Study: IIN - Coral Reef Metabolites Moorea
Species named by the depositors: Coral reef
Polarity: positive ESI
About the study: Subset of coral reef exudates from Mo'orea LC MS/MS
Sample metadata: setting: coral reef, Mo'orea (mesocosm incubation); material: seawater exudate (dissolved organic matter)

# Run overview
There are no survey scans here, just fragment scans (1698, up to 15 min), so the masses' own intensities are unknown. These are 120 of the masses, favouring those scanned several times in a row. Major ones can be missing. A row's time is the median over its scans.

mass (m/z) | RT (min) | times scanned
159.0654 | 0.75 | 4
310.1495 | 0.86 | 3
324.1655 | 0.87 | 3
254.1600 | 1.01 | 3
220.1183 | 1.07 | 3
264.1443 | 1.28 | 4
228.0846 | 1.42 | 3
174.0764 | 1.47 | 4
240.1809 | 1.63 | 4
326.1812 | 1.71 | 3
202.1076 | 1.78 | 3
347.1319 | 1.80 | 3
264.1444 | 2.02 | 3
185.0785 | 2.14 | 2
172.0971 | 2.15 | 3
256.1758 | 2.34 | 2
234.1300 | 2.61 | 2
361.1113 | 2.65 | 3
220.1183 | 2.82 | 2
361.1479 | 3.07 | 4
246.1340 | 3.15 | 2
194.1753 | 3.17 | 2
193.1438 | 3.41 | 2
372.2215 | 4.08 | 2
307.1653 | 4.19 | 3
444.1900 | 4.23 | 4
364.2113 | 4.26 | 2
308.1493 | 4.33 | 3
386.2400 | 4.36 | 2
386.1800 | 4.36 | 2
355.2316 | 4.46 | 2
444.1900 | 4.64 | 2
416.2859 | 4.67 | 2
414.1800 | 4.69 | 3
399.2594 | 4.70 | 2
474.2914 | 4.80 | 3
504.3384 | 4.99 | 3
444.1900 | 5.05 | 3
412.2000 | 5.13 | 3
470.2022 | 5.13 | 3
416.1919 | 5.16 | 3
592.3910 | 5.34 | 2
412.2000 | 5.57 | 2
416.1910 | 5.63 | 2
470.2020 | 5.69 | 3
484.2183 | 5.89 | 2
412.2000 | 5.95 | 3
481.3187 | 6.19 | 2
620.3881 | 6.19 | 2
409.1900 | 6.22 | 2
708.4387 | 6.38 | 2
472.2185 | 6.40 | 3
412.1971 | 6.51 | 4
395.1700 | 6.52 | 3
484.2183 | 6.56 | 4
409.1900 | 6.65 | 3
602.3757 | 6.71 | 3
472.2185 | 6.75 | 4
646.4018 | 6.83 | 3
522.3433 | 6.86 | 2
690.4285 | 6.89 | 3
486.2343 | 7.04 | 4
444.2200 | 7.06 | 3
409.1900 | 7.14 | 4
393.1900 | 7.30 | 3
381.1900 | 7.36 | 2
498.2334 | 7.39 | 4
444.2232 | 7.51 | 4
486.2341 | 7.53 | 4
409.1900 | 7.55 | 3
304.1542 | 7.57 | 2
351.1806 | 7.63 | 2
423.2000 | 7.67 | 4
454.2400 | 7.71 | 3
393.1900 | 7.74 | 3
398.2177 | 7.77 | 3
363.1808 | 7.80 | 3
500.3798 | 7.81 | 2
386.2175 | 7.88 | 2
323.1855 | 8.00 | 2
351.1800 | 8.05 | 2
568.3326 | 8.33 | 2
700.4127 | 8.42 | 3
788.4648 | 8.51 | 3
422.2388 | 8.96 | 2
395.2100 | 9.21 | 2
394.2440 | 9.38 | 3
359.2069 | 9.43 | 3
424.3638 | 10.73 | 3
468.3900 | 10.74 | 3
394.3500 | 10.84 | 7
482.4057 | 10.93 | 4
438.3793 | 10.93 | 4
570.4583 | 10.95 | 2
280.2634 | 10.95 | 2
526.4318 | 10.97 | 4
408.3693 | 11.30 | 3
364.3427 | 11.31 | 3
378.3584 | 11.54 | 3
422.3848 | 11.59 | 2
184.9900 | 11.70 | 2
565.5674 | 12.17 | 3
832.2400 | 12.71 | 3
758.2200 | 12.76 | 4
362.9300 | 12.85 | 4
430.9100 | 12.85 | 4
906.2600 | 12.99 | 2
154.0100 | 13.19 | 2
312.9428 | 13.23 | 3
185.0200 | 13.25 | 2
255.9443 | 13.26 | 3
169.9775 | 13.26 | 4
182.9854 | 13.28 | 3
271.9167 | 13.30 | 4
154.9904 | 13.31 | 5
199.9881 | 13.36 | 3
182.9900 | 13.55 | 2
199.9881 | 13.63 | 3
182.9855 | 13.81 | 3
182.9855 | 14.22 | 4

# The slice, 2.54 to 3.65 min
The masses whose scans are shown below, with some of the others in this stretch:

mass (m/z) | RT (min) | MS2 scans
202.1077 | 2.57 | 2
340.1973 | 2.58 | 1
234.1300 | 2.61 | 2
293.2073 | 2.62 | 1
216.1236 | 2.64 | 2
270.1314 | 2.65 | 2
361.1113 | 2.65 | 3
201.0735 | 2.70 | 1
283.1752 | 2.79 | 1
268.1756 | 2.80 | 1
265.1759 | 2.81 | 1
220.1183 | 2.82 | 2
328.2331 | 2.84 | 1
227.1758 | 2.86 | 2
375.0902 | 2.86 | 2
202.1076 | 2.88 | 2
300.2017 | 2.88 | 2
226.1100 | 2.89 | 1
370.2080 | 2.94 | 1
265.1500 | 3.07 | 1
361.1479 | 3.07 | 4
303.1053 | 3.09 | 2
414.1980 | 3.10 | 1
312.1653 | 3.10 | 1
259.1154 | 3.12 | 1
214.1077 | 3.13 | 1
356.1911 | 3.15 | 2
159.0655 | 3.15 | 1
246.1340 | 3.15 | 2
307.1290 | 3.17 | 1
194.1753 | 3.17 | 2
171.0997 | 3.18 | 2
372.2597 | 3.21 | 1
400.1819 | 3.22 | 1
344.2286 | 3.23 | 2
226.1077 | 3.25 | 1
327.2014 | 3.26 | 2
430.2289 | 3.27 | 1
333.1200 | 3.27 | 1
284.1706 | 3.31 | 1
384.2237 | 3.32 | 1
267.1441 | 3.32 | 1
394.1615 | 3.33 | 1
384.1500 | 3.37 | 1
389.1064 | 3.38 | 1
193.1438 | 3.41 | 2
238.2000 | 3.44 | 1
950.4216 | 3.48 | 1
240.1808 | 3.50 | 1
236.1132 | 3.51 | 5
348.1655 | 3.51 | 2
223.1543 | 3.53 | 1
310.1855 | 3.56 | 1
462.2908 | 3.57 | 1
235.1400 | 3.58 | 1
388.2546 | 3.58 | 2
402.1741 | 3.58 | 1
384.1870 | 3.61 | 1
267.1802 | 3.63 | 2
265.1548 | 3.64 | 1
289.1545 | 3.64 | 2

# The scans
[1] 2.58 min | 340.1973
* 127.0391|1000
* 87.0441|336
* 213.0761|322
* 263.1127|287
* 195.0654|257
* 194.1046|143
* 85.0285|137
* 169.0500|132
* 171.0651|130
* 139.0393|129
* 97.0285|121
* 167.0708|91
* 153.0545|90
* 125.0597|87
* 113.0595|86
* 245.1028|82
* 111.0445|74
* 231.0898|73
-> C14H30NO8+; most likely C14H26O8 as [M+NH4]+. No structure assigned. Confidence 0.88.
Fragment ions:
- 85.0285 C4H5O2+
- 87.0441 C4H7O2+
- 97.0285 C5H5O2+
- 111.0445 C6H7O2+
- 113.0595 C6H9O2+
- 125.0597 C7H9O2+
- 127.0391 C6H7O3+
- 139.0393 C7H7O3+
- 153.0545 C8H9O3+
- 167.0708 C9H11O3+
- 169.0500 C8H9O4+
- 171.0651 C8H11O4+
- 245.1028 C11H17O6+
- 263.1127 C11H19O7+

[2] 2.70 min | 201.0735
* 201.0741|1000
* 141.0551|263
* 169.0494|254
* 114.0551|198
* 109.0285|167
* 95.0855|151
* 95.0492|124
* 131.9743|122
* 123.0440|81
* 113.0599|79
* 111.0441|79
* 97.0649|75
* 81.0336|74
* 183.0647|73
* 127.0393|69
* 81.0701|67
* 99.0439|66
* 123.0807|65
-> Best ion formula, uncertain: C7H14NaO5+. Confidence 0.67.
Fragment ions:
- 81.0336 C5H5O+
- 81.0701 C6H9+
- 95.0492 C6H7O+
- 97.0649 C6H9O+
- 99.0439 C5H7O2+
- 109.0285 C6H5O2+
- 111.0441 C6H7O2+
- 113.0599 C6H9O2+
- 123.0440 C7H7O2+
- 127.0393 C6H7O3+
- 141.0551 C7H9O3+
- 201.0741 precursor

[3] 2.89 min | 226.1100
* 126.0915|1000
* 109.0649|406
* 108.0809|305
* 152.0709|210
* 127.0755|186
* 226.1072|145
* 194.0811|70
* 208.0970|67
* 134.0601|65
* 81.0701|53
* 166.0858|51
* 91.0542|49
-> C11H16NO4+; most likely C11H15NO4 as [M+H]+. No structure assigned. Confidence 0.80.
Fragment ions:
- 81.0701 C6H9+ (C5H7NO4 lost)
- 91.0542 C7H7+ (C4H9NO4 lost)
- 108.0809 C7H10N+ (C4H6O4 lost)
- 109.0649 C7H9O+ (C4H7NO3 lost)
- 126.0915 C7H12NO+ (C4H4O3 lost)
- 127.0755 C7H11O2+ (C4H5NO2 lost)
- 134.0601 C8H8NO+ (C3H8O3 lost)
- 152.0709 C8H10NO2+ (C3H6O2 lost)
- 166.0858 C9H12NO2+ (C2H4O2 lost)
- 194.0811 C10H12NO3+ (CH4O lost)
- 208.0970 C11H14NO3+ (H2O lost)
- 226.1072 precursor

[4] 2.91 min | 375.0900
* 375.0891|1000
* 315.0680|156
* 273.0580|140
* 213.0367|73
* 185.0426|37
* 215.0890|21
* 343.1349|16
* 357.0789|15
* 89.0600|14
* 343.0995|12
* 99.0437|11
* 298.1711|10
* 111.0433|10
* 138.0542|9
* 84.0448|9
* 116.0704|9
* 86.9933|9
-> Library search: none. No formula scored well. Losses from the precursor: C2H4O2 to 315.0680, C6H10O5 to 213.0367. Fragments with one fitting formula: 116.0704 C5H10NO2+, 89.0600 C4H9O2+, 84.0448 C4H6NO+.

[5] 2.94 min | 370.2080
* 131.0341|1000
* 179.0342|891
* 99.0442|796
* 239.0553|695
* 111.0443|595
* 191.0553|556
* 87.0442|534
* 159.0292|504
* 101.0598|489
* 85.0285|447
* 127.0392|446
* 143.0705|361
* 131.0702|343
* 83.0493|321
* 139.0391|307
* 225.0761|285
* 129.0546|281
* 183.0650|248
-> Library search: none. No formula scored well. Fragments with one fitting formula: 159.0292 C6H7O5+, 143.0705 C7H11O3+, 139.0391 C7H7O3+, 131.0702 C6H11O3+, 131.0341 C5H7O4+, 129.0546 C6H9O3+, 127.0392 C6H7O3+, 111.0443 C6H7O2+, 101.0598 C5H9O2+, 99.0442 C5H7O2+, 87.0442 C4H7O2+, 85.0285 C4H5O2+, 83.0493 C5H7O+.

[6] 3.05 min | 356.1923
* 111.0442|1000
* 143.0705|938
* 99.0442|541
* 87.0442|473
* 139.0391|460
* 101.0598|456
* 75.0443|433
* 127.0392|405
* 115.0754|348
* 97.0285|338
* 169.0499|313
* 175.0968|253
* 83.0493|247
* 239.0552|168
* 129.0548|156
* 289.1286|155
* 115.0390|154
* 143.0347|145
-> C14H30NO9+; most likely C14H26O9 as [M+NH4]+. No structure assigned. Confidence 0.95.
Fragment ions:
- 75.0443 C3H7O2+
- 83.0493 C5H7O+
- 87.0442 C4H7O2+
- 97.0285 C5H5O2+
- 99.0442 C5H7O2+
- 101.0598 C5H9O2+
- 111.0442 C6H7O2+
- 115.0390 C5H7O3+
- 115.0754 C6H11O2+
- 127.0392 C6H7O3+
- 129.0548 C6H9O3+
- 139.0391 C7H7O3+
- 143.0347 C6H7O4+
- 143.0705 C7H11O3+
- 169.0499 C8H9O4+
- 175.0968 C8H15O4+ (C6H15NO5 lost)
- 289.1286 C13H21O7+

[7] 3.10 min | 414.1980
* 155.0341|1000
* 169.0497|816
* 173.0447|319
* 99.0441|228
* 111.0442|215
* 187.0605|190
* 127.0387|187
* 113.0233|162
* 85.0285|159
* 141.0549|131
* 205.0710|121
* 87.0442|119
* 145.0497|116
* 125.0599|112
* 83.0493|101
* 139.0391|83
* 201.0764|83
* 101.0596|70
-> C16H32NO11+; most likely C16H28O11 as [M+NH4]+. No structure assigned. Confidence 0.92. Likely class: Organooxygen compounds.
Fragment ions:
- 83.0493 C5H7O+
- 85.0285 C4H5O2+
- 87.0442 C4H7O2+
- 99.0441 C5H7O2+
- 101.0596 C5H9O2+
- 111.0442 C6H7O2+
- 113.0233 C5H5O3+
- 125.0599 C7H9O2+
- 127.0387 C6H7O3+
- 139.0391 C7H7O3+
- 141.0549 C7H9O3+
- 145.0497 C6H9O4+
- 155.0341 C7H7O4+
- 169.0497 C8H9O4+
- 173.0447 C7H9O5+
- 187.0605 C8H11O5+
- 201.0764 C9H13O5+
- 205.0710 C8H13O6+

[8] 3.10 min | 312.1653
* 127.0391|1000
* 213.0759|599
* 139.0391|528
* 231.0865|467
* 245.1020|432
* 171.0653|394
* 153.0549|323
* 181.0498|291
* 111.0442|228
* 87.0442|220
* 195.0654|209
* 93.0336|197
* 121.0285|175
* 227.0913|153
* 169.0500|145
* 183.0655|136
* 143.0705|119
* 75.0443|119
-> C12H26NO8+; most likely C12H22O8 as [M+NH4]+. No structure assigned. Confidence 0.92.
Fragment ions:
- 75.0443 C3H7O2+
- 87.0442 C4H7O2+
- 93.0336 C6H5O+
- 111.0442 C6H7O2+
- 121.0285 C7H5O2+
- 127.0391 C6H7O3+
- 139.0391 C7H7O3+
- 143.0705 C7H11O3+
- 153.0549 C8H9O3+
- 169.0500 C8H9O4+
- 171.0653 C8H11O4+
- 181.0498 C9H9O4+
- 183.0655 C9H11O4+
- 195.0654 C10H11O4+
- 213.0759 C10H13O5+
- 227.0913 C11H15O5+
- 231.0865 C10H15O6+
- 245.1020 C11H17O6+

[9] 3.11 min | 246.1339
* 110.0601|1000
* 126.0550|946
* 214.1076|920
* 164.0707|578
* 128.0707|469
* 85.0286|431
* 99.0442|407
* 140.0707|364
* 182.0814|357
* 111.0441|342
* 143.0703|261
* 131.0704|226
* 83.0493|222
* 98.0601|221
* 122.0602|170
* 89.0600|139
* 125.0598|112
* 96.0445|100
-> C11H20NO5+; most likely C11H19NO5 as [M+H]+. No structure assigned. Confidence 0.83.
Fragment ions:
- 83.0493 C5H7O+ (C6H13NO4 lost)
- 85.0286 C4H5O2+ (C7H15NO3 lost)
- 89.0600 C4H9O2+ (C7H11NO3 lost)
- 96.0445 C5H6NO+ (C6H14O4 lost)
- 98.0601 C5H8NO+ (C6H12O4 lost)
- 99.0442 C5H7O2+ (C6H13NO3 lost)
- 110.0601 C6H8NO+ (C5H12O4 lost)
- 111.0441 C6H7O2+ (C5H13NO3 lost)
- 122.0602 C7H8NO+
- 125.0598 C7H9O2+ (C4H11NO3 lost)
- 126.0550 C6H8NO2+ (C5H12O3 lost)
- 128.0707 C6H10NO2+ (C5H10O3 lost)
- 131.0704 C6H11O3+ (C5H9NO2 lost)
- 140.0707 C7H10NO2+ (C4H10O3 lost)
- 143.0703 C7H11O3+ (C4H9NO2 lost)
- 164.0707 C9H10NO2+
- 182.0814 C9H12NO3+
- 214.1076 C10H16NO4+ (CH4O lost)

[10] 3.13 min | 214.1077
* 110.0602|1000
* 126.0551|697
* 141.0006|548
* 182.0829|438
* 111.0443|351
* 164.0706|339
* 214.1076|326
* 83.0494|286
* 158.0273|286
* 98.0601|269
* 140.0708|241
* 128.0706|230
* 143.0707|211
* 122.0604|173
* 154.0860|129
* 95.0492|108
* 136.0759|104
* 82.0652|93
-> Composition C10H16NO4+; not identified further. Confidence 0.91.
Fragment ions:
- 82.0652 C5H8N+ (C5H8O4 lost)
- 83.0494 C5H7O+ (C5H9NO3 lost)
- 95.0492 C6H7O+ (C4H9NO3 lost)
- 98.0601 C5H8NO+ (C5H8O3 lost)
- 110.0602 C6H8NO+ (C4H8O3 lost)
- 111.0443 C6H7O2+ (C4H9NO2 lost)
- 122.0604 C7H8NO+ (C3H8O3 lost)
- 126.0551 C6H8NO2+ (C4H8O2 lost)
- 128.0706 C6H10NO2+ (C4H6O2 lost)
- 136.0759 C8H10NO+ (C2H6O3 lost)
- 140.0708 C7H10NO2+ (C3H6O2 lost)
- 143.0707 C7H11O3+ (C3H5NO lost)
- 154.0860 C8H12NO2+ (C2H4O2 lost)
- 164.0706 C9H10NO2+
- 214.1076 precursor

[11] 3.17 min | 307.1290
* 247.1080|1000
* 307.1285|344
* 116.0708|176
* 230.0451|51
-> Composition C15H19N2O5+; not identified further. Confidence 0.94.
Fragment ions:
- 116.0708 C5H10NO2+ (C10H9NO3 lost)
- 230.0451 C12H8NO4+
- 247.1080 C13H15N2O3+ (C2H4O2 lost)
- 307.1285 precursor

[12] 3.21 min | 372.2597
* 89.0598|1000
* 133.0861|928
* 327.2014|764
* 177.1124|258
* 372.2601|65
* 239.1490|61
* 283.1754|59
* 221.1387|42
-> C16H38NO8+; most likely C16H34O8 as [M+NH4]+. No structure assigned. Confidence 0.96.
Fragment ions:
- 89.0598 C4H9O2+
- 133.0861 C6H13O3+
- 177.1124 C8H17O4+
- 239.1490 C10H23O6+ (C6H15NO2 lost)
- 283.1754 C12H27O7+ (C4H11NO lost)
- 327.2014 C14H31O8+ (C2H7N lost)
- 372.2601 precursor
Chance of each structure for C16H34O8 [M+NH4]+:
- CCOCCOCCOCCOCCOCCOCCOCCO (0.20)
- none of these (0.80)

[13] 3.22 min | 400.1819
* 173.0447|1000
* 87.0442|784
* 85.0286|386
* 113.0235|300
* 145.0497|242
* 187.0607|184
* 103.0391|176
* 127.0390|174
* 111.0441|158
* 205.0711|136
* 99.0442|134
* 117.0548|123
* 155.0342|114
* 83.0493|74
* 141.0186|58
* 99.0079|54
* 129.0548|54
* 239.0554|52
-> C15H30NO11+; most likely C15H26O11 as [M+NH4]+. No structure assigned. Confidence 1.00.
Fragment ions:
- 83.0493 C5H7O+
- 85.0286 C4H5O2+
- 87.0442 C4H7O2+
- 99.0079 C4H3O3+
- 99.0442 C5H7O2+
- 103.0391 C4H7O3+
- 111.0441 C6H7O2+
- 113.0235 C5H5O3+
- 117.0548 C5H9O3+
- 127.0390 C6H7O3+
- 129.0548 C6H9O3+
- 141.0186 C6H5O4+
- 145.0497 C6H9O4+
- 155.0342 C7H7O4+
- 173.0447 C7H9O5+
- 187.0607 C8H11O5+
- 205.0711 C8H13O6+ (C7H17NO5 lost)

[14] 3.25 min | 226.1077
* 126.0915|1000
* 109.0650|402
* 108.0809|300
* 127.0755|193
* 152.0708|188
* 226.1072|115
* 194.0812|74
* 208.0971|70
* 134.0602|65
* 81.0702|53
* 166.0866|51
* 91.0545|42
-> Composition C11H16NO4+; not identified further. Confidence 1.00.
Fragment ions:
- 81.0702 C6H9+ (C5H7NO4 lost)
- 91.0545 C7H7+ (C4H9NO4 lost)
- 108.0809 C7H10N+ (C4H6O4 lost)
- 109.0650 C7H9O+ (C4H7NO3 lost)
- 126.0915 C7H12NO+ (C4H4O3 lost)
- 127.0755 C7H11O2+ (C4H5NO2 lost)
- 134.0602 C8H8NO+ (C3H8O3 lost)
- 152.0708 C8H10NO2+ (C3H6O2 lost)
- 166.0866 C9H12NO2+ (C2H4O2 lost)
- 194.0812 C10H12NO3+ (CH4O lost)
- 208.0971 C11H14NO3+ (H2O lost)
- 226.1072 precursor

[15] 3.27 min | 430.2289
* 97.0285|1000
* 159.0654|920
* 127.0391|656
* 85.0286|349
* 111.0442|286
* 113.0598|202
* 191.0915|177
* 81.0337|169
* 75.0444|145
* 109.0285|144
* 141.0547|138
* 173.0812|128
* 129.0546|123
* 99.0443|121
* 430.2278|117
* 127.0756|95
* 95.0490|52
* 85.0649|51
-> Best ion formula, uncertain: C17H36NO11+. Confidence 0.83.
Fragment ions:
- 75.0444 C3H7O2+
- 81.0337 C5H5O+
- 85.0286 C4H5O2+
- 85.0649 C5H9O+
- 95.0490 C6H7O+
- 97.0285 C5H5O2+
- 99.0443 C5H7O2+
- 109.0285 C6H5O2+
- 111.0442 C6H7O2+
- 113.0598 C6H9O2+
- 127.0391 C6H7O3+
- 127.0756 C7H11O2+
- 129.0546 C6H9O3+
- 141.0547 C7H9O3+
- 159.0654 C7H11O4+
- 173.0812 C8H13O4+
- 191.0915 C8H15O5+
- 430.2278 precursor

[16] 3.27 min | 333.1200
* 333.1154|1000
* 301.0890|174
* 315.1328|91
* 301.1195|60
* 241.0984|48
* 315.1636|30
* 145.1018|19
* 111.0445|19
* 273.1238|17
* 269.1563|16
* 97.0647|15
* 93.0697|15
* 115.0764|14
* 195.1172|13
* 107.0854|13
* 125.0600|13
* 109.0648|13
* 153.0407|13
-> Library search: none. No formula scored well. Fragments with one fitting formula: 145.1018 C11H13+, 125.0600 C7H9O2+, 111.0445 C6H7O2+, 109.0648 C7H9O+, 107.0854 C8H11+, 97.0647 C6H9O+, 93.0697 C7H9+.

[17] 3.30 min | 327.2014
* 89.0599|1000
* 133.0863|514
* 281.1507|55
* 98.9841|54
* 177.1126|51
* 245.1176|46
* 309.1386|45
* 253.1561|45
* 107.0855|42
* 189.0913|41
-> C14H30O8, seen as [M+H]+; assigned to heptaethylene glycol, OCCOCCOCCOCCOCCOCCOCCO. Confidence 0.92.
Fragment ions:
- 89.0599 C4H9O2+ (*CCOCCO)
- 107.0855 C8H11+
- 133.0863 C6H13O3+ (*CCOCCOCCO)
- 177.1126 C8H17O4+ (*CCOCCOCCOCCO)
Chance of each structure for C14H30O8 [M+H]+:
- heptaethylene glycol, OCCOCCOCCOCCOCCOCCOCCO (0.92)
- none of these (0.08)

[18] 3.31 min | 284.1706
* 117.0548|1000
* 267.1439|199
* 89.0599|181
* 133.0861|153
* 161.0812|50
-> Tentatively COC(=O)COCCOCCOCCOCCO (C11H22O7, [M+NH4]+). Confidence 0.69.
Fragment ions:
- 89.0599 C4H9O2+ (C7H17NO5 lost)
- 117.0548 C5H9O3+
- 133.0861 C6H13O3+ (C5H13NO4 lost)
- 267.1439 C11H23O7+ (NH3 lost)
Chance of each structure for C11H22O7 [M+NH4]+:
- COC(=O)COCCOCCOCCOCCO (0.69)
- none of these (0.31)

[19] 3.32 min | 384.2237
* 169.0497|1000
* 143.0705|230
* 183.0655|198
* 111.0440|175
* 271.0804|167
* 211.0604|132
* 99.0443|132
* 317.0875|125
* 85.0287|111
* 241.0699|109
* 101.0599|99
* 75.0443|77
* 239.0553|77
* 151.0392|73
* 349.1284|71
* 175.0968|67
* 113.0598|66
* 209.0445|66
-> Best ion formula, uncertain: C16H34NO9+. Confidence 0.53.
Fragment ions:
- 75.0443 C3H7O2+
- 85.0287 C4H5O2+
- 99.0443 C5H7O2+
- 101.0599 C5H9O2+
- 111.0440 C6H7O2+
- 113.0598 C6H9O2+
- 143.0705 C7H11O3+
- 151.0392 C8H7O3+
- 169.0497 C8H9O4+
- 175.0968 C8H15O4+
- 183.0655 C9H11O4+
- 209.0445 C10H9O5+
- 211.0604 C10H11O5+

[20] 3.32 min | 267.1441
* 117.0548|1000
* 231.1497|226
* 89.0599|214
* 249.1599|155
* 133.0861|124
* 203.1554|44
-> Elutes with scan 18, and the two masses fit one molecule, C11H22O7, as [M+NH4]+ there and [M+H]+ here. The ion is then C11H23O7+.
Fragment ions:
- 89.0599 C4H9O2+ (C7H14O5 lost)
- 117.0548 C5H9O3+ (C6H14O4 lost)
- 133.0861 C6H13O3+ (C5H10O4 lost)
Chance of each structure for C11H22O7 [M+H]+:
- COC(=O)COCCOCCOCCOCCO (0.22)
- none of these (0.78)

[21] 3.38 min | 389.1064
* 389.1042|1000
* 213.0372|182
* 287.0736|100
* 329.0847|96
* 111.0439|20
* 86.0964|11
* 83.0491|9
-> C14H22NaO11+; most likely C14H22O11 as [M+Na]+. No structure assigned. Another ion of the same compound would help confirm this. Confidence 0.90.
Fragment ions:
- 83.0491 C5H7O+
- 111.0439 C6H7O2+
- 213.0372 C7H10NaO6+ (C7H12O5 lost)
- 287.0736 C10H16NaO8+ (C4H6O3 lost)
- 329.0847 C12H18NaO9+ (C2H4O2 lost)
- 389.1042 precursor

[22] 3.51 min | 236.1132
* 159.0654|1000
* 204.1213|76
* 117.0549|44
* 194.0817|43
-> [M+NH4]+ of C9H14O6, probably triacetin, CC(=O)OCC(COC(C)=O)OC(C)=O. Confidence 0.80.
Fragment ions:
- 117.0549 C5H9O3+ (C4H9NO3 lost)
- 159.0654 C7H11O4+ (C2H7NO2 lost)
Chance of each structure for C9H14O6 [M+NH4]+:
- triacetin, CC(=O)OCC(COC(C)=O)OC(C)=O (0.80)
- 1,1-diacetyloxypropan-2-yl acetate, CC(=O)OC(C)C(OC(C)=O)OC(C)=O (0.04)
- none of these (0.16)

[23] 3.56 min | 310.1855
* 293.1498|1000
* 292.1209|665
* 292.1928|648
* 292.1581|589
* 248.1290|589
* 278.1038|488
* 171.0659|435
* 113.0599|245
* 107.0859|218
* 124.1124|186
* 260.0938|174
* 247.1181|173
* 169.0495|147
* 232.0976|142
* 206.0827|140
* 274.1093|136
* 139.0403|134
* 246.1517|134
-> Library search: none. No formula scored well. Fragments with one fitting formula: 124.1124 C8H14N+, 113.0599 C6H9O2+, 107.0859 C8H11+.

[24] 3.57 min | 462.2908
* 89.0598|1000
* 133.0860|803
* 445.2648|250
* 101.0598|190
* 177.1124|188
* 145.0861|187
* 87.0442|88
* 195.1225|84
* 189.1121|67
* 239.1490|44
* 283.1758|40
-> C19H44NO11+; most likely C19H40O11 as [M+NH4]+. No structure assigned. Confidence 0.96.
Fragment ions:
- 87.0442 C4H7O2+
- 89.0598 C4H9O2+
- 101.0598 C5H9O2+
- 133.0860 C6H13O3+
- 145.0861 C7H13O3+
- 177.1124 C8H17O4+
- 189.1121 C9H17O4+
- 195.1225 C8H19O5+
- 239.1490 C10H23O6+
- 283.1758 C12H27O7+ (C7H17NO4 lost)
- 445.2648 C19H41O11+ (NH3 lost)
Chance of each structure for C19H40O11 [M+NH4]+:
- OCCOCCOCCOCCOCCOCCOCCOCCOCC(O)CO (in silico) (0.08)
- OCCOCCOCCOCCOCCOCCOCCOCCOCCOCO (0.03)
- none of these (0.89)

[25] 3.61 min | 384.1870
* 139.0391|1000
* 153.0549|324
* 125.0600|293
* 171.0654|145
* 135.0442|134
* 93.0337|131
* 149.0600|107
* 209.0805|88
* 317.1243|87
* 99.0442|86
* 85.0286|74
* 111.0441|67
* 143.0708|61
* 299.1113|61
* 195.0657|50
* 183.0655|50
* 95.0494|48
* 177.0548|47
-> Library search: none. No formula scored well. Fragments with one fitting formula: 153.0549 C8H9O3+, 143.0708 C7H11O3+, 139.0391 C7H7O3+, 125.0600 C7H9O2+, 111.0441 C6H7O2+, 99.0442 C5H7O2+, 93.0337 C6H5O+, 85.0286 C4H5O2+.

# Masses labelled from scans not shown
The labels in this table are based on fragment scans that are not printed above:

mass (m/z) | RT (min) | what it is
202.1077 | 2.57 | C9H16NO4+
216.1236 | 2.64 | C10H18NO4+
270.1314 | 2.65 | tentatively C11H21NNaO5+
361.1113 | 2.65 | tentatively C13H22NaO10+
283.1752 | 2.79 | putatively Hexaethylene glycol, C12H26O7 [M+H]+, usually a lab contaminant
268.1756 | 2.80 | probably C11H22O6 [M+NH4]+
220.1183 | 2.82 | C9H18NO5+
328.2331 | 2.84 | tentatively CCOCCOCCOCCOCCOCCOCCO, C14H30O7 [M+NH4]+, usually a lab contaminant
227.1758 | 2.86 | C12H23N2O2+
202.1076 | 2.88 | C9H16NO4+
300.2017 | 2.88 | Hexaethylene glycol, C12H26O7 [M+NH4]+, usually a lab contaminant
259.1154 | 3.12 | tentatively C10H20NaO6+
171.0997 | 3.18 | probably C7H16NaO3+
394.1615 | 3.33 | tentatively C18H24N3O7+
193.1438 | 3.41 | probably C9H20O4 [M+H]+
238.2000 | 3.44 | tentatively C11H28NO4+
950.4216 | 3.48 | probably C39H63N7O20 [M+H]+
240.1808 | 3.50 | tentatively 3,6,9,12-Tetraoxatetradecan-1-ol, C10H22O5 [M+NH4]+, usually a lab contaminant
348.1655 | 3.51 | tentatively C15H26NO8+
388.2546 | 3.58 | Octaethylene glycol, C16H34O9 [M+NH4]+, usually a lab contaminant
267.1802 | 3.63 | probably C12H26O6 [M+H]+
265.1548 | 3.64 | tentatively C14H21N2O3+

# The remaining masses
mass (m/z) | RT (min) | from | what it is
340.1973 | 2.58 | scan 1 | probably C14H26O8 [M+NH4]+
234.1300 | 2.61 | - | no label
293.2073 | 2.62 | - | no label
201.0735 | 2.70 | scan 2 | tentatively C7H14NaO5+
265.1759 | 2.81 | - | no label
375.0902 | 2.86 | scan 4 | no label
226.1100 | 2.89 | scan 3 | probably C11H15NO4 [M+H]+
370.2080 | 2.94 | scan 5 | no label
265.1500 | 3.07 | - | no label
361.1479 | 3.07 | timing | probably [M+Na]+ of the molecule that gives 356.1911 (C14H26O9)
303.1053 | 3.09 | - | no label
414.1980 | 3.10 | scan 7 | probably C16H28O11 [M+NH4]+
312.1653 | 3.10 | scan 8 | probably C12H22O8 [M+NH4]+
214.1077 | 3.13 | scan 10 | C10H16NO4+
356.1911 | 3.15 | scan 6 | probably C14H26O9 [M+NH4]+
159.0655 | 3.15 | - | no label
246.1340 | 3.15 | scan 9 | probably C11H19NO5 [M+H]+
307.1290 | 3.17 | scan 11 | C15H19N2O5+
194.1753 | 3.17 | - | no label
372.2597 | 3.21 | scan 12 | probably C16H34O8 [M+NH4]+, in a PEG-type series, so probably a contaminant
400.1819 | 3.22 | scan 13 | probably C15H26O11 [M+NH4]+
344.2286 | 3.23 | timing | probably [M+NH4]+ of the molecule that gives 327.2014 (heptaethylene glycol), usually a lab contaminant
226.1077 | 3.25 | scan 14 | C11H16NO4+
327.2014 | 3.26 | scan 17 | heptaethylene glycol, C14H30O8 [M+H]+, usually a lab contaminant
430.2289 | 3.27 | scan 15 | tentatively C17H36NO11+
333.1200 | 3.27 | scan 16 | no label
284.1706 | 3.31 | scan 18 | tentatively COC(=O)COCCOCCOCCOCCO, C11H22O7 [M+NH4]+, usually a lab contaminant
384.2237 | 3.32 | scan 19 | tentatively C16H34NO9+
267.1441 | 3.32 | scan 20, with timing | probably [M+H]+ of the molecule that gives 284.1706 (tentatively COC(=O)COCCOCCOCCOCCO), usually a lab contaminant
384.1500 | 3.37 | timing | probably [M+NH4]+ of the molecule that gives 389.1064 (C14H22O11)
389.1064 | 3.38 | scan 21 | probably C14H22O11 [M+Na]+
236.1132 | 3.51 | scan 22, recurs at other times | likely triacetin, C9H14O6 [M+NH4]+ (perhaps background, or a peak's tail)
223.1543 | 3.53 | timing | probably [M+H]+ of the molecule that gives 240.1808 (tentatively 3,6,9,12-Tetraoxatetradecan-1-ol), usually a lab contaminant
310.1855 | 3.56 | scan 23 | no label
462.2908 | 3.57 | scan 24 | probably C19H40O11 [M+NH4]+, in a PEG-type series, so probably a contaminant
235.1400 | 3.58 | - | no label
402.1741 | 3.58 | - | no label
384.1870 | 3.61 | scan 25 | no label
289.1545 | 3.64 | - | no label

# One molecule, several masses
- At 3.15 min, 2 masses probably come from one molecule, C14H26O9: 356.1911 [M+NH4]+ and 361.1479 [M+Na]+.
- At 3.26 min, 2 masses probably come from one molecule, heptaethylene glycol (C14H30O8), usually a lab contaminant: 327.2014 [M+H]+ and 344.2286 [M+NH4]+.
- At 3.31 min, 2 masses probably come from one molecule, tentatively COC(=O)COCCOCCOCCOCCO (C11H22O7), usually a lab contaminant: 284.1706 [M+NH4]+ and 267.1441 [M+H]+.
- At 3.38 min, 2 masses probably come from one molecule, C14H22O11: 389.1064 [M+Na]+ and 384.1500 [M+NH4]+.
- At 3.50 min, 2 masses probably come from one molecule, tentatively 3,6,9,12-Tetraoxatetradecan-1-ol (C10H22O5), usually a lab contaminant: 240.1808 [M+NH4]+ and 223.1543 [M+H]+.